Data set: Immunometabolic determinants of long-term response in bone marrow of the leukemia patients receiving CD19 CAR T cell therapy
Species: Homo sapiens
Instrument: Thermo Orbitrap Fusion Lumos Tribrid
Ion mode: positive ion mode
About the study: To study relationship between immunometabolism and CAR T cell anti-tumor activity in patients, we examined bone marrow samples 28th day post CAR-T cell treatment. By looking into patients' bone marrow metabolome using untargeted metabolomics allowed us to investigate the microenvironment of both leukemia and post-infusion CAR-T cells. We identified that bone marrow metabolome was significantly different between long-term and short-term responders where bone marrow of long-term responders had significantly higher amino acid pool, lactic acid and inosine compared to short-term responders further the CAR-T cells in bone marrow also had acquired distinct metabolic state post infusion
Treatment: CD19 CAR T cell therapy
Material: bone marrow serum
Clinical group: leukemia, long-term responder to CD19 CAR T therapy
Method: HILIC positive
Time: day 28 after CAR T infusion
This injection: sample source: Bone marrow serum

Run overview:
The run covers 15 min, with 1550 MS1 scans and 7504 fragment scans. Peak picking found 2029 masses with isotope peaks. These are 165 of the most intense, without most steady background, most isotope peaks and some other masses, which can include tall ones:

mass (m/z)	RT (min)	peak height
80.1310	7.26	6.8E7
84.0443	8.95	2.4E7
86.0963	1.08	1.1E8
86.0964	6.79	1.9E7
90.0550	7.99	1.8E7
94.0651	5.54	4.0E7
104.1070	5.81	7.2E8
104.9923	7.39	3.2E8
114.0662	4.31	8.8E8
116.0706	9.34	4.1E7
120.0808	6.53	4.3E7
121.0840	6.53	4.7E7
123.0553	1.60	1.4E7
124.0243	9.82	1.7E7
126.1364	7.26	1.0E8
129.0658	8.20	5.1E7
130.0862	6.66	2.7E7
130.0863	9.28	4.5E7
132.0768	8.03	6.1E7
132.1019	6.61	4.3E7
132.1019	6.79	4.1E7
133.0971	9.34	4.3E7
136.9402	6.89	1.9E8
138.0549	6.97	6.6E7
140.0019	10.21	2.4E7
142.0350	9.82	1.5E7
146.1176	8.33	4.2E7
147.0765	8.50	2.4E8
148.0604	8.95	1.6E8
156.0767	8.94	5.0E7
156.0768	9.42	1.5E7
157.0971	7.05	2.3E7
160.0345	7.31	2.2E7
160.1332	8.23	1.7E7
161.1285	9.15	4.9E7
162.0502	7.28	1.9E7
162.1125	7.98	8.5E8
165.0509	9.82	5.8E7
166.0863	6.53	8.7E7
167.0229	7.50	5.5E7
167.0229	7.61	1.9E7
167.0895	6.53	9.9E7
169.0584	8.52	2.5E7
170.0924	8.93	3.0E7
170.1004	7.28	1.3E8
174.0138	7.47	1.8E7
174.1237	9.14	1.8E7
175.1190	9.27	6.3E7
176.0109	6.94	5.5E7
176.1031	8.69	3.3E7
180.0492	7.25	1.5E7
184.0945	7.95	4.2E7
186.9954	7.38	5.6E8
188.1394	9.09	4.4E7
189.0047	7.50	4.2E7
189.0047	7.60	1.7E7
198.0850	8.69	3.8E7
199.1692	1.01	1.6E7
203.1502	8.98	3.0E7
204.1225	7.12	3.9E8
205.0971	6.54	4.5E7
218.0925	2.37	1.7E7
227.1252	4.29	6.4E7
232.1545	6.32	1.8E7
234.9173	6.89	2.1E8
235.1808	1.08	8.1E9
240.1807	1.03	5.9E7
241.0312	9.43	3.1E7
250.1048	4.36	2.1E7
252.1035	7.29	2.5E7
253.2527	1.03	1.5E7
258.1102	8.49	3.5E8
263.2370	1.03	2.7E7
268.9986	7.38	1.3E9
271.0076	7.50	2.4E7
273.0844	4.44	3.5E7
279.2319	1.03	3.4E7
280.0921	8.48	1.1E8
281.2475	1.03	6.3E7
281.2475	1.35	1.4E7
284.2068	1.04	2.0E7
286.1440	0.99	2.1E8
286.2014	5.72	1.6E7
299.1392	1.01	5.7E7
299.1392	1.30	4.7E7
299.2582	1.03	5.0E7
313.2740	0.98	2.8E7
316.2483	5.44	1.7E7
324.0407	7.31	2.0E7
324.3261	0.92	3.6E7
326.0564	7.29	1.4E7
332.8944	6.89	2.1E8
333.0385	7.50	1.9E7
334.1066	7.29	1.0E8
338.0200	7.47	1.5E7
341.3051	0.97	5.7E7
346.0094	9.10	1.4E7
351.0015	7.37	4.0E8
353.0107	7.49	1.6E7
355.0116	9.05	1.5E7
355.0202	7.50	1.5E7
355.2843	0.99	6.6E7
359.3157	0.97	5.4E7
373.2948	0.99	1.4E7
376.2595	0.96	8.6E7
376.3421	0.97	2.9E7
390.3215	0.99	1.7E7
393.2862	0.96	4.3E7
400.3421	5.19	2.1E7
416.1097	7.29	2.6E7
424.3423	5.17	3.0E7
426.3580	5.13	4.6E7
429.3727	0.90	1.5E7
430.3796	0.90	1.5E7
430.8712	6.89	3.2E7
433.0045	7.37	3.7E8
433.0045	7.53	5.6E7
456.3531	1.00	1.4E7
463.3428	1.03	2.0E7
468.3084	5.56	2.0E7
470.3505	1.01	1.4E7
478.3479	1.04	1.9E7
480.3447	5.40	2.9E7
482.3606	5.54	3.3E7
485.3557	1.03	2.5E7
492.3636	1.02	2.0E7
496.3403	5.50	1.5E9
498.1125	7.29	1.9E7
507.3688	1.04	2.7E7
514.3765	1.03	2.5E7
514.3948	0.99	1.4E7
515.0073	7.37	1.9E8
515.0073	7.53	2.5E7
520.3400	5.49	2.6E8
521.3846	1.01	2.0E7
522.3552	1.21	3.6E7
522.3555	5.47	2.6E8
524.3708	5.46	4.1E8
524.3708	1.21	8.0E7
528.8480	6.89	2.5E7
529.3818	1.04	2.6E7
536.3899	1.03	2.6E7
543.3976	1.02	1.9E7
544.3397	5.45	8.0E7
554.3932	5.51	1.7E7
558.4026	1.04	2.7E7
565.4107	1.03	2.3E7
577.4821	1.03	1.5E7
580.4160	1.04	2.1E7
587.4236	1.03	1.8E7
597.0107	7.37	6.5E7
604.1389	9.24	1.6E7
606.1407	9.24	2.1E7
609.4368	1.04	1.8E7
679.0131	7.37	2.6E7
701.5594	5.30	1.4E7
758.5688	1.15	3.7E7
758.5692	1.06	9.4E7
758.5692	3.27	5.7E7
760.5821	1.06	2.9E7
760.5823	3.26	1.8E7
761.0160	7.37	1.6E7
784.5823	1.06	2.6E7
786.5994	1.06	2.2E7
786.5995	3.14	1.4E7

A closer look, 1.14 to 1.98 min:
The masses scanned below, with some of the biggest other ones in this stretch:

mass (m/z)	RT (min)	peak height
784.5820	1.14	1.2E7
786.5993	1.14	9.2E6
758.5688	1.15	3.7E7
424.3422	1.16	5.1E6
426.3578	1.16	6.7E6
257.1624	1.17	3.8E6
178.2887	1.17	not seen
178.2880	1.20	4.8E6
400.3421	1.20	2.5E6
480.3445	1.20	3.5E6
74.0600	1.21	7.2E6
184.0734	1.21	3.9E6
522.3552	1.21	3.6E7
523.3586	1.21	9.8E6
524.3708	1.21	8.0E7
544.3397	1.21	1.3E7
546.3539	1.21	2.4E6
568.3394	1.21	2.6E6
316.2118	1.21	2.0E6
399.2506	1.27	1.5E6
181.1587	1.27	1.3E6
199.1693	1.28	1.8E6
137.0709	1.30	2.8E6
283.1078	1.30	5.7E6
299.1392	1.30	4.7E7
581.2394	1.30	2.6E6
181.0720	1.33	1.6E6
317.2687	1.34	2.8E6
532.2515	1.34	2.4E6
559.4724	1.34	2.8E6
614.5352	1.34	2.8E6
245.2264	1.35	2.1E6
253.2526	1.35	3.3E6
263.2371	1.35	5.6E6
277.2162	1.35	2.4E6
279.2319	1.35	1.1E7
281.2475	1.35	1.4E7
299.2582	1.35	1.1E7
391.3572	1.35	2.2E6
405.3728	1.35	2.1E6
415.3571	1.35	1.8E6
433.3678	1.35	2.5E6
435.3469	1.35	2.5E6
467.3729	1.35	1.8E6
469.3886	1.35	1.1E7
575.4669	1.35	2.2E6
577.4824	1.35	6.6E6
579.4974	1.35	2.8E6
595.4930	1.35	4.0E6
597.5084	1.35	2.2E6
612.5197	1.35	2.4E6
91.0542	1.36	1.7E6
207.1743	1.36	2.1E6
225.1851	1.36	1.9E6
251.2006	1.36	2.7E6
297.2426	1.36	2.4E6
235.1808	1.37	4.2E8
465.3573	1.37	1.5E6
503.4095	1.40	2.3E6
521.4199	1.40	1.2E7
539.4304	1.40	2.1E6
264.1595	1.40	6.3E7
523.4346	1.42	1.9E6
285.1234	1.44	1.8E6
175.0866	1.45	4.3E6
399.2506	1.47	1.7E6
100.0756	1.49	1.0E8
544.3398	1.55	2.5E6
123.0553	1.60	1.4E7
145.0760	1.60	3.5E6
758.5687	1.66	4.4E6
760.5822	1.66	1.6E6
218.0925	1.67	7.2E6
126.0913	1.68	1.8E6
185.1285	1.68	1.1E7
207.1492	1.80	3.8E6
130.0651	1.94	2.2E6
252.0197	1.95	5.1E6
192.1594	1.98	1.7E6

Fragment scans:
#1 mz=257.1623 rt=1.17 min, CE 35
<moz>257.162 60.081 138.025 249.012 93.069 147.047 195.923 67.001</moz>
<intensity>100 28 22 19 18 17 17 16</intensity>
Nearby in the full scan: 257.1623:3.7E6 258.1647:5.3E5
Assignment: The ion is C14H22N2NaO+. This ion alone may not settle the call.

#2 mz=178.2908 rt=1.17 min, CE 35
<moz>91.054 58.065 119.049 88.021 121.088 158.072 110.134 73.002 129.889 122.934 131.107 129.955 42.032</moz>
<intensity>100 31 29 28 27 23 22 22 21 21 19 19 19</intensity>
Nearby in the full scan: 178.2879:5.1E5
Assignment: Unknown.

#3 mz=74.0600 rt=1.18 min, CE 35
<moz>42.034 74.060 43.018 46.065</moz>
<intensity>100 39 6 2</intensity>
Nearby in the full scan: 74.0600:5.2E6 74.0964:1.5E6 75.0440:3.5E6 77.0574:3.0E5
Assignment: Likely formula C3H7NO ([M+H]+, ion C3H8NO+).
Peak formulas, by exact mass: m/z 42.034 C2H4N+; m/z 43.018 C2H3O+; m/z 74.060 precursor
Structure candidates for C3H7NO [M+H]+, most likely first: 24% methyl ethanimidate, COC(C)=N; 20% Dimethylformamide, CN(C)C=O; 56% other

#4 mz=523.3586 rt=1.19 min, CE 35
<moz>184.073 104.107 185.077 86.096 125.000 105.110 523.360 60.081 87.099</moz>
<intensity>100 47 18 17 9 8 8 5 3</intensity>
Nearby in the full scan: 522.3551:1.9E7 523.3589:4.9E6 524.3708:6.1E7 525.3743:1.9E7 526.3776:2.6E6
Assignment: The ion is C26H53NO7P+. Class: Glycerophospholipids. What was isolated is the M+1 isotope of that ion.

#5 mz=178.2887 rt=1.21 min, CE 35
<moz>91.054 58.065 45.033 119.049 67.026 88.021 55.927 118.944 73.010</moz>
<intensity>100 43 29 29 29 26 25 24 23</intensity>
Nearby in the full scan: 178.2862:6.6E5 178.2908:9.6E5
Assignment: No confident match or formula.

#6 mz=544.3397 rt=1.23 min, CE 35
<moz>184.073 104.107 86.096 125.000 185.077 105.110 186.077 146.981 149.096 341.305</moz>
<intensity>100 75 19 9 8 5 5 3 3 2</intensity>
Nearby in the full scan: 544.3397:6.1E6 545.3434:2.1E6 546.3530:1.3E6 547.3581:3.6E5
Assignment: A weak lead: LPC 20:4, C28H50NO7P, [M+H]+.
Peak formulas, by exact mass: m/z 86.096 C5H12N+; m/z 104.107 C5H14NO+; m/z 125.000 C2H6O4P+; m/z 184.073 C5H15NO4P+

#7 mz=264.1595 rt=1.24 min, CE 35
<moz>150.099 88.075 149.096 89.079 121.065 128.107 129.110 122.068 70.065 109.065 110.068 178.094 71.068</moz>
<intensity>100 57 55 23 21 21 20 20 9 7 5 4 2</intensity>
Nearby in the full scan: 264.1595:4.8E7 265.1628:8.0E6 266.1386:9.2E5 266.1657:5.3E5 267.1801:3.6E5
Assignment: Likely formula C15H21NO3 ([M+H]+, ion C15H22NO3+). Much of the strong signal is not assigned to this ion.

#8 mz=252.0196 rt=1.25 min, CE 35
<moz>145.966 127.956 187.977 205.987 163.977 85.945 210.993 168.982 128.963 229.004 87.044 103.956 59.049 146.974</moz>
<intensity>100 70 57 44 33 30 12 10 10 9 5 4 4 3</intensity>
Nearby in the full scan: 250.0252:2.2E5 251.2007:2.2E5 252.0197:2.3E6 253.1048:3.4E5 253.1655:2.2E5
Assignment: Likely inorganic or metal-containing ion.

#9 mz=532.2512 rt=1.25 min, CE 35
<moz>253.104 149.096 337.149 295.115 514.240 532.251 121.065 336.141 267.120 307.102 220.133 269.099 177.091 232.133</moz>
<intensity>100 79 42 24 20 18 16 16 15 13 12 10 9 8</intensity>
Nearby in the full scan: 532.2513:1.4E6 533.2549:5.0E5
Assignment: Losses from the precursor: H2O to 514.240. Ranked ion formulas (unconfirmed): C26H39NNaO9+, score 0.70. The first would be C26H39NO9 as [M+Na]+. Under C26H39NNaO9+: fragments: 514.240 C26H37NNaO8+, 337.149 C14H25O9+, 336.141 C15H23NNaO6+, 295.115 C13H20NaO6+, 269.099 C11H18NaO6+, 267.120 C12H20NaO5+, 253.104 C11H18NaO5+, 232.133 C14H18NO2+, 220.133 C13H18NO2+, 177.091 C11H13O2+, 149.096 C10H13O+, 121.065 C8H9O+.

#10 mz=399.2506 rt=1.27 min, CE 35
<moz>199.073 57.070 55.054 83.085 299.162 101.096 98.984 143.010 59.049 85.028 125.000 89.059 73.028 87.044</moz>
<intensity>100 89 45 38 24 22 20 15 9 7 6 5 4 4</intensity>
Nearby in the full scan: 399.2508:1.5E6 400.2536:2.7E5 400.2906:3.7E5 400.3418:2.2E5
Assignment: [M+H]+ of C18H39O7P; best candidate, uncertain: Tri(butoxyethyl)phosphate, CCCCOCCOP(=O)(OCCOCCCC)OCCOCCCC. Class: Organic phosphoric acids and derivatives.
Peak formulas, by exact mass: m/z 55.054 C4H7+; m/z 57.070 C4H9+; m/z 59.049 C3H7O+; m/z 73.028 C3H5O2+; m/z 83.085 C6H11+; m/z 85.028 C4H5O2+; m/z 87.044 C4H7O2+; m/z 89.059 C4H9O2+; m/z 98.984 H4O4P+; m/z 101.096 C6H13O+; m/z 125.000 C2H6O4P+; m/z 143.010 C2H8O5P+; m/z 199.073 C6H16O5P+
Structure candidates for C18H39O7P [M+H]+, most likely first: 54% Tri(butoxyethyl)phosphate, CCCCOCCOP(=O)(OCCOCCCC)OCCOCCCC; 46% other

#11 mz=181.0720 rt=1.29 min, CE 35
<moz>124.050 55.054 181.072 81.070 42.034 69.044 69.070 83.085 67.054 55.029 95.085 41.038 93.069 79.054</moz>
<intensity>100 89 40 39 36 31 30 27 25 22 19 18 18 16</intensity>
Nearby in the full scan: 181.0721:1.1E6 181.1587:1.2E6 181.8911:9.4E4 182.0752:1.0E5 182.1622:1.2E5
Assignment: Likely Theophylline, Cn1c(=O)c2[nH]cnc2n(C)c1=O (C7H8N4O2, [M+H]+). The spectrum may be mixed.
Peak formulas, by exact mass: m/z 41.038 C3H5+; m/z 42.034 C2H4N+; m/z 55.029 C2H3N2+; m/z 55.054 C4H7+; m/z 67.054 C5H7+; m/z 69.044 C3H5N2+; m/z 69.070 C5H9+; m/z 124.050 C5H6N3O+; m/z 181.072 precursor
Structure candidates for C7H8N4O2 [M+H]+, most likely first: 81% Theophylline, Cn1c(=O)c2[nH]cnc2n(C)c1=O; 5% Paraxanthine, Cn1c(O)nc2ncn(C)c2c1=O; 14% other

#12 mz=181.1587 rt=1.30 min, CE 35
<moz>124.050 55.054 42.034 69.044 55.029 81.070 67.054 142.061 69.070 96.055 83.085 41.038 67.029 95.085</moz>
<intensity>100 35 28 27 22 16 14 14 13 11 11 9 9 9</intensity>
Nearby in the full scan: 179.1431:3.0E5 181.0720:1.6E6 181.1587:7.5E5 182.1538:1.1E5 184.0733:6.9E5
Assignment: Tentative composition C12H21O+. Much of the strong signal is not assigned to this ion. The spectrum may be mixed.

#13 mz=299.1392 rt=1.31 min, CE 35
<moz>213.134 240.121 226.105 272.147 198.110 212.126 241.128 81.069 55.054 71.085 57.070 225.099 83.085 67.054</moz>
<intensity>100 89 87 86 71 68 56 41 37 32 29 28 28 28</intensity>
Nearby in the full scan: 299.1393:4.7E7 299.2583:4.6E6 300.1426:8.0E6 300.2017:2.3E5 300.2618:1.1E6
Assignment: The ion is C17H19N2O3+. This scan alone may not settle the call. Much of the strong signal is not assigned to this ion.

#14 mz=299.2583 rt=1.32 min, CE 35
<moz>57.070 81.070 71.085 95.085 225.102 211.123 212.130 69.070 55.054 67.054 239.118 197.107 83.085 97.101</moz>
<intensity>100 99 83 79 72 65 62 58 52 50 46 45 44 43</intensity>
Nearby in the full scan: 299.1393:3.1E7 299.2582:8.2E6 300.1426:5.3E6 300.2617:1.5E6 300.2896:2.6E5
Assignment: Small ions: 97.101 C7H13+, 95.085 C7H11+, 83.085 C6H11+, 81.070 C6H9+, 71.085 C5H11+, 69.070 C5H9+, 67.054 C5H7+, 57.070 C4H9+, 55.054 C4H7+. Ranked ion formulas (unconfirmed): C18H35O3+, score 0.33. The spectrum may be mixed.

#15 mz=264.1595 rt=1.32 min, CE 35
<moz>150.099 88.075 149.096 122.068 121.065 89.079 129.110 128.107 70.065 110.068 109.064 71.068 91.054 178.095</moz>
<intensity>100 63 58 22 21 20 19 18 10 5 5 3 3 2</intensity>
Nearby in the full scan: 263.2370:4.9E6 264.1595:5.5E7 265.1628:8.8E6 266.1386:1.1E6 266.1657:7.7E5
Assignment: Likely formula C15H21NO3 ([M+H]+, ion C15H22NO3+). Much of the strong signal is not assigned to this ion.

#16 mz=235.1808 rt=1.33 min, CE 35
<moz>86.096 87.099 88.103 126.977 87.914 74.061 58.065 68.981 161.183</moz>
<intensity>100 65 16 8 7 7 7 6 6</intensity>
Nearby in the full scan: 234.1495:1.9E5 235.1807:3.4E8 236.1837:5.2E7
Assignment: Likely formula C14H22N2O ([M+H]+, ion C14H23N2O+). Class: Benzene and substituted derivatives. This scan alone may not settle the call.
Peak formulas, by exact mass: m/z 58.065 C3H8N+; m/z 86.096 C5H12N+

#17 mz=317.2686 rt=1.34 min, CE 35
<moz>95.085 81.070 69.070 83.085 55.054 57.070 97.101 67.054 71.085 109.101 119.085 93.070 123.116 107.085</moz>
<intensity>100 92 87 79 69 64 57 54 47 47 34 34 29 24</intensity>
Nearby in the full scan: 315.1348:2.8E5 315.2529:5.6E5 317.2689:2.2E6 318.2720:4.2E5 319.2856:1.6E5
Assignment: Level 3: C18H36O4 | [M+H]+ | 9,10-Dihydroxystearic acid or isomer | CCCCCCCCC(O)C(O)CCCCCCCC(=O)O Lipid shorthand: FA 18:0;O2. Chain, branch and double-bond positions are not determined. Compound class: Fatty Acyls.
Peak formulas, by exact mass: m/z 55.054 C4H7+; m/z 57.070 C4H9+; m/z 67.054 C5H7+; m/z 69.070 C5H9+; m/z 71.085 C5H11+; m/z 81.070 C6H9+; m/z 83.085 C6H11+; m/z 95.085 C7H11+; m/z 97.101 C7H13+; m/z 109.101 C8H13+

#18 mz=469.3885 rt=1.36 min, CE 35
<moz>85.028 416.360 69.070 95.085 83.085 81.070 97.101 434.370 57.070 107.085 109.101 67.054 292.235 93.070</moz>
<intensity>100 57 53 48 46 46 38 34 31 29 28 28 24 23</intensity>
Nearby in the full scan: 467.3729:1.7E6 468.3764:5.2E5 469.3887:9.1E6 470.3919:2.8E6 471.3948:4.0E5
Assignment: Small ions: 109.101 C8H13+, 107.085 C8H11+, 97.101 C7H13+, 95.085 C7H11+, 93.070 C7H9+, 85.028 C4H5O2+, 83.085 C6H11+, 81.070 C6H9+, 69.070 C5H9+, 67.054 C5H7+, 57.070 C4H9+.

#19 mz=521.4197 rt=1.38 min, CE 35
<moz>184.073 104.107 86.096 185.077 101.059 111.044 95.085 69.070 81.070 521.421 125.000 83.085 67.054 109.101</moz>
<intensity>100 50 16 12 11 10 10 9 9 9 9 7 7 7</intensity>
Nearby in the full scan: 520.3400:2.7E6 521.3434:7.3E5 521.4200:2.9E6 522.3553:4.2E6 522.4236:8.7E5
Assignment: Small ions: 111.044 C6H7O2+, 109.101 C8H13+, 104.107 C5H14NO+, 101.059 C5H9O2+, 95.085 C7H11+, 86.096 C5H12N+, 83.085 C6H11+, 81.070 C6H9+, 69.070 C5H9+, 67.054 C5H7+. Possible markers: 104.107 (choline).

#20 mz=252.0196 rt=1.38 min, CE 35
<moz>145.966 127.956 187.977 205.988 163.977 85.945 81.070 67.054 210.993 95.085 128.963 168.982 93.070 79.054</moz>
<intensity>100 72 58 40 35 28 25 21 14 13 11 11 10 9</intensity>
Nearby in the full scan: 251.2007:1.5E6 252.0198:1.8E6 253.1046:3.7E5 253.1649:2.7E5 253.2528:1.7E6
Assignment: Likely inorganic or metal-containing ion.

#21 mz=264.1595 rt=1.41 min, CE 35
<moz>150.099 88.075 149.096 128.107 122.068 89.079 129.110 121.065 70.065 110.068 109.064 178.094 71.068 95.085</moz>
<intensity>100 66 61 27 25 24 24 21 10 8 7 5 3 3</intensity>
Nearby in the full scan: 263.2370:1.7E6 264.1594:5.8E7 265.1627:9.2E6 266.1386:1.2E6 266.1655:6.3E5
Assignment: Likely formula C15H21NO3 ([M+H]+, ion C15H22NO3+).
Peak formulas, by exact mass: m/z 70.065 C4H8N+; m/z 88.075 C4H10NO+; m/z 109.064 C7H9O+; m/z 121.065 C8H9O+; m/z 128.107 C7H14NO+; m/z 149.096 C10H13O+
Structure candidates for C15H21NO3 [M+H]+, most likely first: 27% 1-(4-methoxyphenyl)-2-methyl-2-morpholin-4-ylpropan-1-one, COc1ccc(C(=O)C(C)(C)N2CCOCC2)cc1; 5% 1-(3-methoxyphenyl)-2-methyl-2-morpholin-4-ylpropan-1-one, COc1cccc(C(=O)C(C)(C)N2CCOCC2)c1; 4% 2-(4-methoxyphenyl)-2-methyl-1-morpholin-4-ylpropan-1-one, COc1ccc(C(C)(C)C(=O)N2CCOCC2)cc1; 64% other

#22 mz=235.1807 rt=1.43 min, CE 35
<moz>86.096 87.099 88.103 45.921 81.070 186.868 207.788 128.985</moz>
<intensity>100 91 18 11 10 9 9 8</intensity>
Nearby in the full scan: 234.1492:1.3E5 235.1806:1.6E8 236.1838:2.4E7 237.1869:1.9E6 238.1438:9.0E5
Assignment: Likely formula C14H22N2O ([M+H]+, ion C14H23N2O+). Much of the strong signal is not assigned to this ion.

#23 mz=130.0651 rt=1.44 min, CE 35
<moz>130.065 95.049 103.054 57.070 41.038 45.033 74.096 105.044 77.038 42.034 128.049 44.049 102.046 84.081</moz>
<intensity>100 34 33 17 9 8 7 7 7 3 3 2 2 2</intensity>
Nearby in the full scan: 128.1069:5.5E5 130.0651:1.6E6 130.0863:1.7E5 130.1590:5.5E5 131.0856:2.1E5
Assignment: The ion is C9H8N+.

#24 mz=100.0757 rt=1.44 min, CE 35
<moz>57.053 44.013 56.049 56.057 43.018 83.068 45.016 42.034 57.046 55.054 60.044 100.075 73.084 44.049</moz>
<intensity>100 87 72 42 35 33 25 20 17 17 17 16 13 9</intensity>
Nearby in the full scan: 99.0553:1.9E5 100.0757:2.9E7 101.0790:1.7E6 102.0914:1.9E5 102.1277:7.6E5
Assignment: The ion is C5H10NO+.
Peak formulas, by exact mass: m/z 42.034 C2H4N+; m/z 43.018 C2H3O+; m/z 44.013 CH2NO+; m/z 44.049 C2H6N+; m/z 55.054 C4H7+; m/z 56.049 C3H6N+; m/z 60.044 C2H6NO+; m/z 100.075 precursor

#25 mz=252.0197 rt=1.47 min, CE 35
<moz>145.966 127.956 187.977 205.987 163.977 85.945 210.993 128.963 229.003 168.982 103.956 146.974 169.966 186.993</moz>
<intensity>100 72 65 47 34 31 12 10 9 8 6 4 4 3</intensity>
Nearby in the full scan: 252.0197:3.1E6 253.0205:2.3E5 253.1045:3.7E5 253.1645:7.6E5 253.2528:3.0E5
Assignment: Likely inorganic or metal-containing ion.

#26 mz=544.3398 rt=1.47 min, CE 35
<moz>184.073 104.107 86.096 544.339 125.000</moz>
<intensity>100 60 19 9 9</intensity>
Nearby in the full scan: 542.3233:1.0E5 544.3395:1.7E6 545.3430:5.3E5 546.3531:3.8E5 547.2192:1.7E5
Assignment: A weak lead: LPC 20:4, C28H50NO7P, [M+H]+.
Peak formulas, by exact mass: m/z 86.096 C5H12N+; m/z 104.107 C5H14NO+; m/z 125.000 C2H6O4P+; m/z 184.073 C5H15NO4P+; m/z 544.339 precursor

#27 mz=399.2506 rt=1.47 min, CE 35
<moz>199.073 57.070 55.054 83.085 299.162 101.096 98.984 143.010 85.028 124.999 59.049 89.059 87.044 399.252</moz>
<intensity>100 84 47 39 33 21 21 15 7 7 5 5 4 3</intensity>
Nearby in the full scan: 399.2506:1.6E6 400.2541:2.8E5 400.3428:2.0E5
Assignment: [M+H]+ of C18H39O7P; best candidate, uncertain: Tri(butoxyethyl)phosphate, CCCCOCCOP(=O)(OCCOCCCC)OCCOCCCC. Class: Organic phosphoric acids and derivatives.
Peak formulas, by exact mass: m/z 55.054 C4H7+; m/z 57.070 C4H9+; m/z 59.049 C3H7O+; m/z 83.085 C6H11+; m/z 85.028 C4H5O2+; m/z 87.044 C4H7O2+; m/z 89.059 C4H9O2+; m/z 98.984 H4O4P+; m/z 101.096 C6H13O+; m/z 124.999 C2H6O4P+; m/z 143.010 C2H8O5P+; m/z 199.073 C6H16O5P+; m/z 399.252 precursor
Structure candidates for C18H39O7P [M+H]+, most likely first: 54% Tri(butoxyethyl)phosphate, CCCCOCCOP(=O)(OCCOCCCC)OCCOCCCC; 46% other

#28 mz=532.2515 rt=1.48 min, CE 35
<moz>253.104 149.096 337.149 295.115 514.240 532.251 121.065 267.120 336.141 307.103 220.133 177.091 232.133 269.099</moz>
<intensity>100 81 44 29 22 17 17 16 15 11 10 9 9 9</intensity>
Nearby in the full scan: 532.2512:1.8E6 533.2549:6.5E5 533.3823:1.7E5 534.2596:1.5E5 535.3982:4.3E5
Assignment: Losses from the precursor: H2O to 514.240. Small ions: 149.096 C10H13O+, 121.065 C8H9O+.

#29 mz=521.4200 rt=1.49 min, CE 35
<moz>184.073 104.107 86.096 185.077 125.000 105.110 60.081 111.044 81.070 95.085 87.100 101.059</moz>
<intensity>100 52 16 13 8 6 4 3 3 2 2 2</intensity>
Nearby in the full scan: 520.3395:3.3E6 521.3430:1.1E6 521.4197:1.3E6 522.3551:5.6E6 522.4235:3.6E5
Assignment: Small ions: 104.107 C5H14NO+, 86.096 C5H12N+. Possible markers: 104.107 (choline).

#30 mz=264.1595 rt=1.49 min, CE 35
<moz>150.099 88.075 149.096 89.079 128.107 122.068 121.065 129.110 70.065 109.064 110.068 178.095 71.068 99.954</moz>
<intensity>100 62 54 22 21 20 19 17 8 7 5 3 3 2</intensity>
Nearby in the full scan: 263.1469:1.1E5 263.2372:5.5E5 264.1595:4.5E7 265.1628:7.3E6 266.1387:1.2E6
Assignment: Likely formula C15H21NO3 ([M+H]+, ion C15H22NO3+). Much of the strong signal is not assigned to this ion.

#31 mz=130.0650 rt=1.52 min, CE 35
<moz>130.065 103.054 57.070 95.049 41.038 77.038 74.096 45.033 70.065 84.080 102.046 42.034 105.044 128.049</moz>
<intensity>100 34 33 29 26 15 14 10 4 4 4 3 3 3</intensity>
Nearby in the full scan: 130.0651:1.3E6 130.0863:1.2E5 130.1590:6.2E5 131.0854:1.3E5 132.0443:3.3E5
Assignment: The ion is C9H8N+.

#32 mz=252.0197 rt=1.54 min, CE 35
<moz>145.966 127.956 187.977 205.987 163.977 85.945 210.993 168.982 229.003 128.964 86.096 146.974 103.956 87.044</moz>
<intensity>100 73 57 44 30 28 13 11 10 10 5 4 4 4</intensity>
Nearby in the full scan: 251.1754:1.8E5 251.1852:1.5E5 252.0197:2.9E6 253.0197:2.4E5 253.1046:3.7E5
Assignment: Likely inorganic or metal-containing ion.

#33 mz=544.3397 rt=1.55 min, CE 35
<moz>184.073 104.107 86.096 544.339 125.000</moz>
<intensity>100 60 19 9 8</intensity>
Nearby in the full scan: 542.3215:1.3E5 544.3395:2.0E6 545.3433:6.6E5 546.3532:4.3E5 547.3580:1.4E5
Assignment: Tentative composition C26H52NNaO7P+. This ion alone may not settle the call.
Peak formulas, by exact mass: m/z 86.096 C5H12N+; m/z 104.107 C5H14NO+; m/z 544.339 precursor

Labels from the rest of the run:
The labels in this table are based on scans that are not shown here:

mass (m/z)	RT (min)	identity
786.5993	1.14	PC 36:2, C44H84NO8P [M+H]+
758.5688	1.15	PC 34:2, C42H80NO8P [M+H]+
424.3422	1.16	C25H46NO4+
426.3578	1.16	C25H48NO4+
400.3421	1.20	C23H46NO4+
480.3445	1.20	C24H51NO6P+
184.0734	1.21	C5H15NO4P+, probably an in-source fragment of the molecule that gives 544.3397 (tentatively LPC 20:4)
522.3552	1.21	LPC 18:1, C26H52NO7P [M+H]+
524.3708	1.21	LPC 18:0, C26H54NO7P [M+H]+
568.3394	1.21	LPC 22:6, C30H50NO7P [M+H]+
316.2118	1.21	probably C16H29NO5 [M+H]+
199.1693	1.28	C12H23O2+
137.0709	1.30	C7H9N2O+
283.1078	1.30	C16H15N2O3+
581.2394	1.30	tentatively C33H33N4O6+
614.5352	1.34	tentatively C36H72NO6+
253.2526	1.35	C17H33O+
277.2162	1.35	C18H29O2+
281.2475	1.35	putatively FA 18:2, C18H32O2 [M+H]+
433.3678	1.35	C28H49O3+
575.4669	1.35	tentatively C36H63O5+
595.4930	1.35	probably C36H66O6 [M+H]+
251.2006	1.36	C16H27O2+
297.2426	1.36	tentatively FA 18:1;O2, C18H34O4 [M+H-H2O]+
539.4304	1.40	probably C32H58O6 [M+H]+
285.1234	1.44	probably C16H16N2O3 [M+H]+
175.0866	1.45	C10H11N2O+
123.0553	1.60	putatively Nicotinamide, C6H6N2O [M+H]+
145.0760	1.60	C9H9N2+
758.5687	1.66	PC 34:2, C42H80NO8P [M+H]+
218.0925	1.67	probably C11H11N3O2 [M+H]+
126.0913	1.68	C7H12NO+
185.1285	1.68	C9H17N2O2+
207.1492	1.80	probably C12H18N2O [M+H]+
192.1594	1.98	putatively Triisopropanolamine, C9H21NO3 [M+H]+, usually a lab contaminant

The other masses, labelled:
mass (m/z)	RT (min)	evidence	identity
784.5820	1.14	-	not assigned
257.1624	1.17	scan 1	probably C14H22N2NaO+
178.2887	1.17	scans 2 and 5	not assigned
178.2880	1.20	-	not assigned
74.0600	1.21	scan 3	probably C3H7NO [M+H]+
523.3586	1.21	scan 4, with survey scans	probably an isotope peak of 522.3552
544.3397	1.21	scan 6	tentatively LPC 20:4, C28H50NO7P [M+H]+
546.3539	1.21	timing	probably [M+Na]+ of the molecule that gives 524.3708 (LPC 18:0)
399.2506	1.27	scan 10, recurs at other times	tentatively Tri(butoxyethyl)phosphate, C18H39O7P [M+H]+, usually a lab contaminant (perhaps background, or a peak's tail)
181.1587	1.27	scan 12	tentatively C12H21O+ (the spectrum may be mixed)
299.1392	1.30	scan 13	probably C17H19N2O3+ (the spectrum may be mixed)
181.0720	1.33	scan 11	likely Theophylline, C7H8N4O2 [M+H]+ (the spectrum may be mixed)
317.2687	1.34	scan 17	tentatively 9,10-Dihydroxystearic acid or an isomer, C18H36O4 [M+H]+
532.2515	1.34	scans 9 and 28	not assigned
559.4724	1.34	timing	probably [M+H-2H2O]+ of the molecule that gives 595.4930 (C36H66O6)
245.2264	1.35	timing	probably [M+H-2H2O]+ of the molecule that gives 281.2475 (putatively FA 18:2)
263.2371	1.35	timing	probably [M+H-H2O]+ of the molecule that gives 281.2475 (putatively FA 18:2)
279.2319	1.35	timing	probably [M+H-2H2O]+ of the molecule that gives 297.2426 (tentatively FA 18:1;O2)
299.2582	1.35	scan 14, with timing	probably [M+H-H2O]+ of the molecule that gives 317.2687 (tentatively 9,10-Dihydroxystearic acid or an isomer)
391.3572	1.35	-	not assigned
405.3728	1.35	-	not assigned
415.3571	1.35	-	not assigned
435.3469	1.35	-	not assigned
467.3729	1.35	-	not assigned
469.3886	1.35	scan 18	not assigned
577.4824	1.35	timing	probably [M+H-H2O]+ of the molecule that gives 595.4930 (C36H66O6)
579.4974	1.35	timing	probably [M+H-H2O]+ of the molecule that gives 614.5352 (tentatively C36H68O6)
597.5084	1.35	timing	probably [M+H]+ of the molecule that gives 614.5352 (tentatively C36H68O6)
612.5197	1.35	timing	probably [M+NH4]+ of the molecule that gives 595.4930 (C36H66O6)
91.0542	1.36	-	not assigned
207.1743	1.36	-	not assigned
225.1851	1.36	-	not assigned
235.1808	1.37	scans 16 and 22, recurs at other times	probably C14H22N2O [M+H]+ (perhaps background, or a peak's tail)
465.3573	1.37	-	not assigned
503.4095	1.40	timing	probably [M+H-2H2O]+ of the molecule that gives 539.4304 (C32H58O6)
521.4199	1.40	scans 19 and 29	not assigned
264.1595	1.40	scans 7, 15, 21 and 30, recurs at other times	probably C15H21NO3 [M+H]+ (the spectrum may be mixed) (perhaps background, or a peak's tail)
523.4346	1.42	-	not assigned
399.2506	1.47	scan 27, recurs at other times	tentatively Tri(butoxyethyl)phosphate, C18H39O7P [M+H]+, usually a lab contaminant (perhaps background, or a peak's tail)
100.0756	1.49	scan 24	C5H10NO+
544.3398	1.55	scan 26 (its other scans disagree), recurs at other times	tentatively LPC 20:4, C28H50NO7P [M+H]+ (perhaps background, or a peak's tail)
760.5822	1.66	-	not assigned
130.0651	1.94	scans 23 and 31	probably C9H8N+
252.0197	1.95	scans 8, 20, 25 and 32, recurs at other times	probably an inorganic or metal-containing ion (perhaps background, or a peak's tail)

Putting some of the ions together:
- At 1.21 min, 2 masses probably come from one molecule, LPC 18:0 (C26H54NO7P): 524.3708 [M+H]+ and 546.3539 [M+Na]+.
- At 1.21 min, 2 masses probably come from one molecule, tentatively LPC 20:4 (C28H50NO7P): 544.3397 [M+H]+ and 184.0734 fragment.
- At 1.34 min, 2 masses probably come from one molecule, tentatively 9,10-Dihydroxystearic acid or an isomer (C18H36O4): 317.2687 [M+H]+ and 299.2582 [M+H-H2O]+.
- At 1.34 min, 3 masses probably come from one molecule, C36H68O6: 614.5352 [M+NH4]+, 597.5084 [M+H]+ and 579.4974 [M+H-H2O]+.
- At 1.35 min, 3 masses probably come from one molecule, putatively FA 18:2 (C18H32O2): 281.2475 [M+H]+, 263.2371 [M+H-H2O]+ and 245.2264 [M+H-2H2O]+.
- At 1.35 min, 4 masses probably come from one molecule, C36H66O6: 595.4930 [M+H]+, 612.5197 [M+NH4]+, 577.4824 [M+H-H2O]+ and 559.4724 [M+H-2H2O]+.
- At 1.36 min, 2 masses probably come from one molecule, tentatively FA 18:1;O2 (C18H34O4): 297.2426 [M+H-H2O]+ and 279.2319 [M+H-2H2O]+.
- At 1.40 min, 2 masses probably come from one molecule, C32H58O6: 539.4304 [M+H]+ and 503.4095 [M+H-2H2O]+.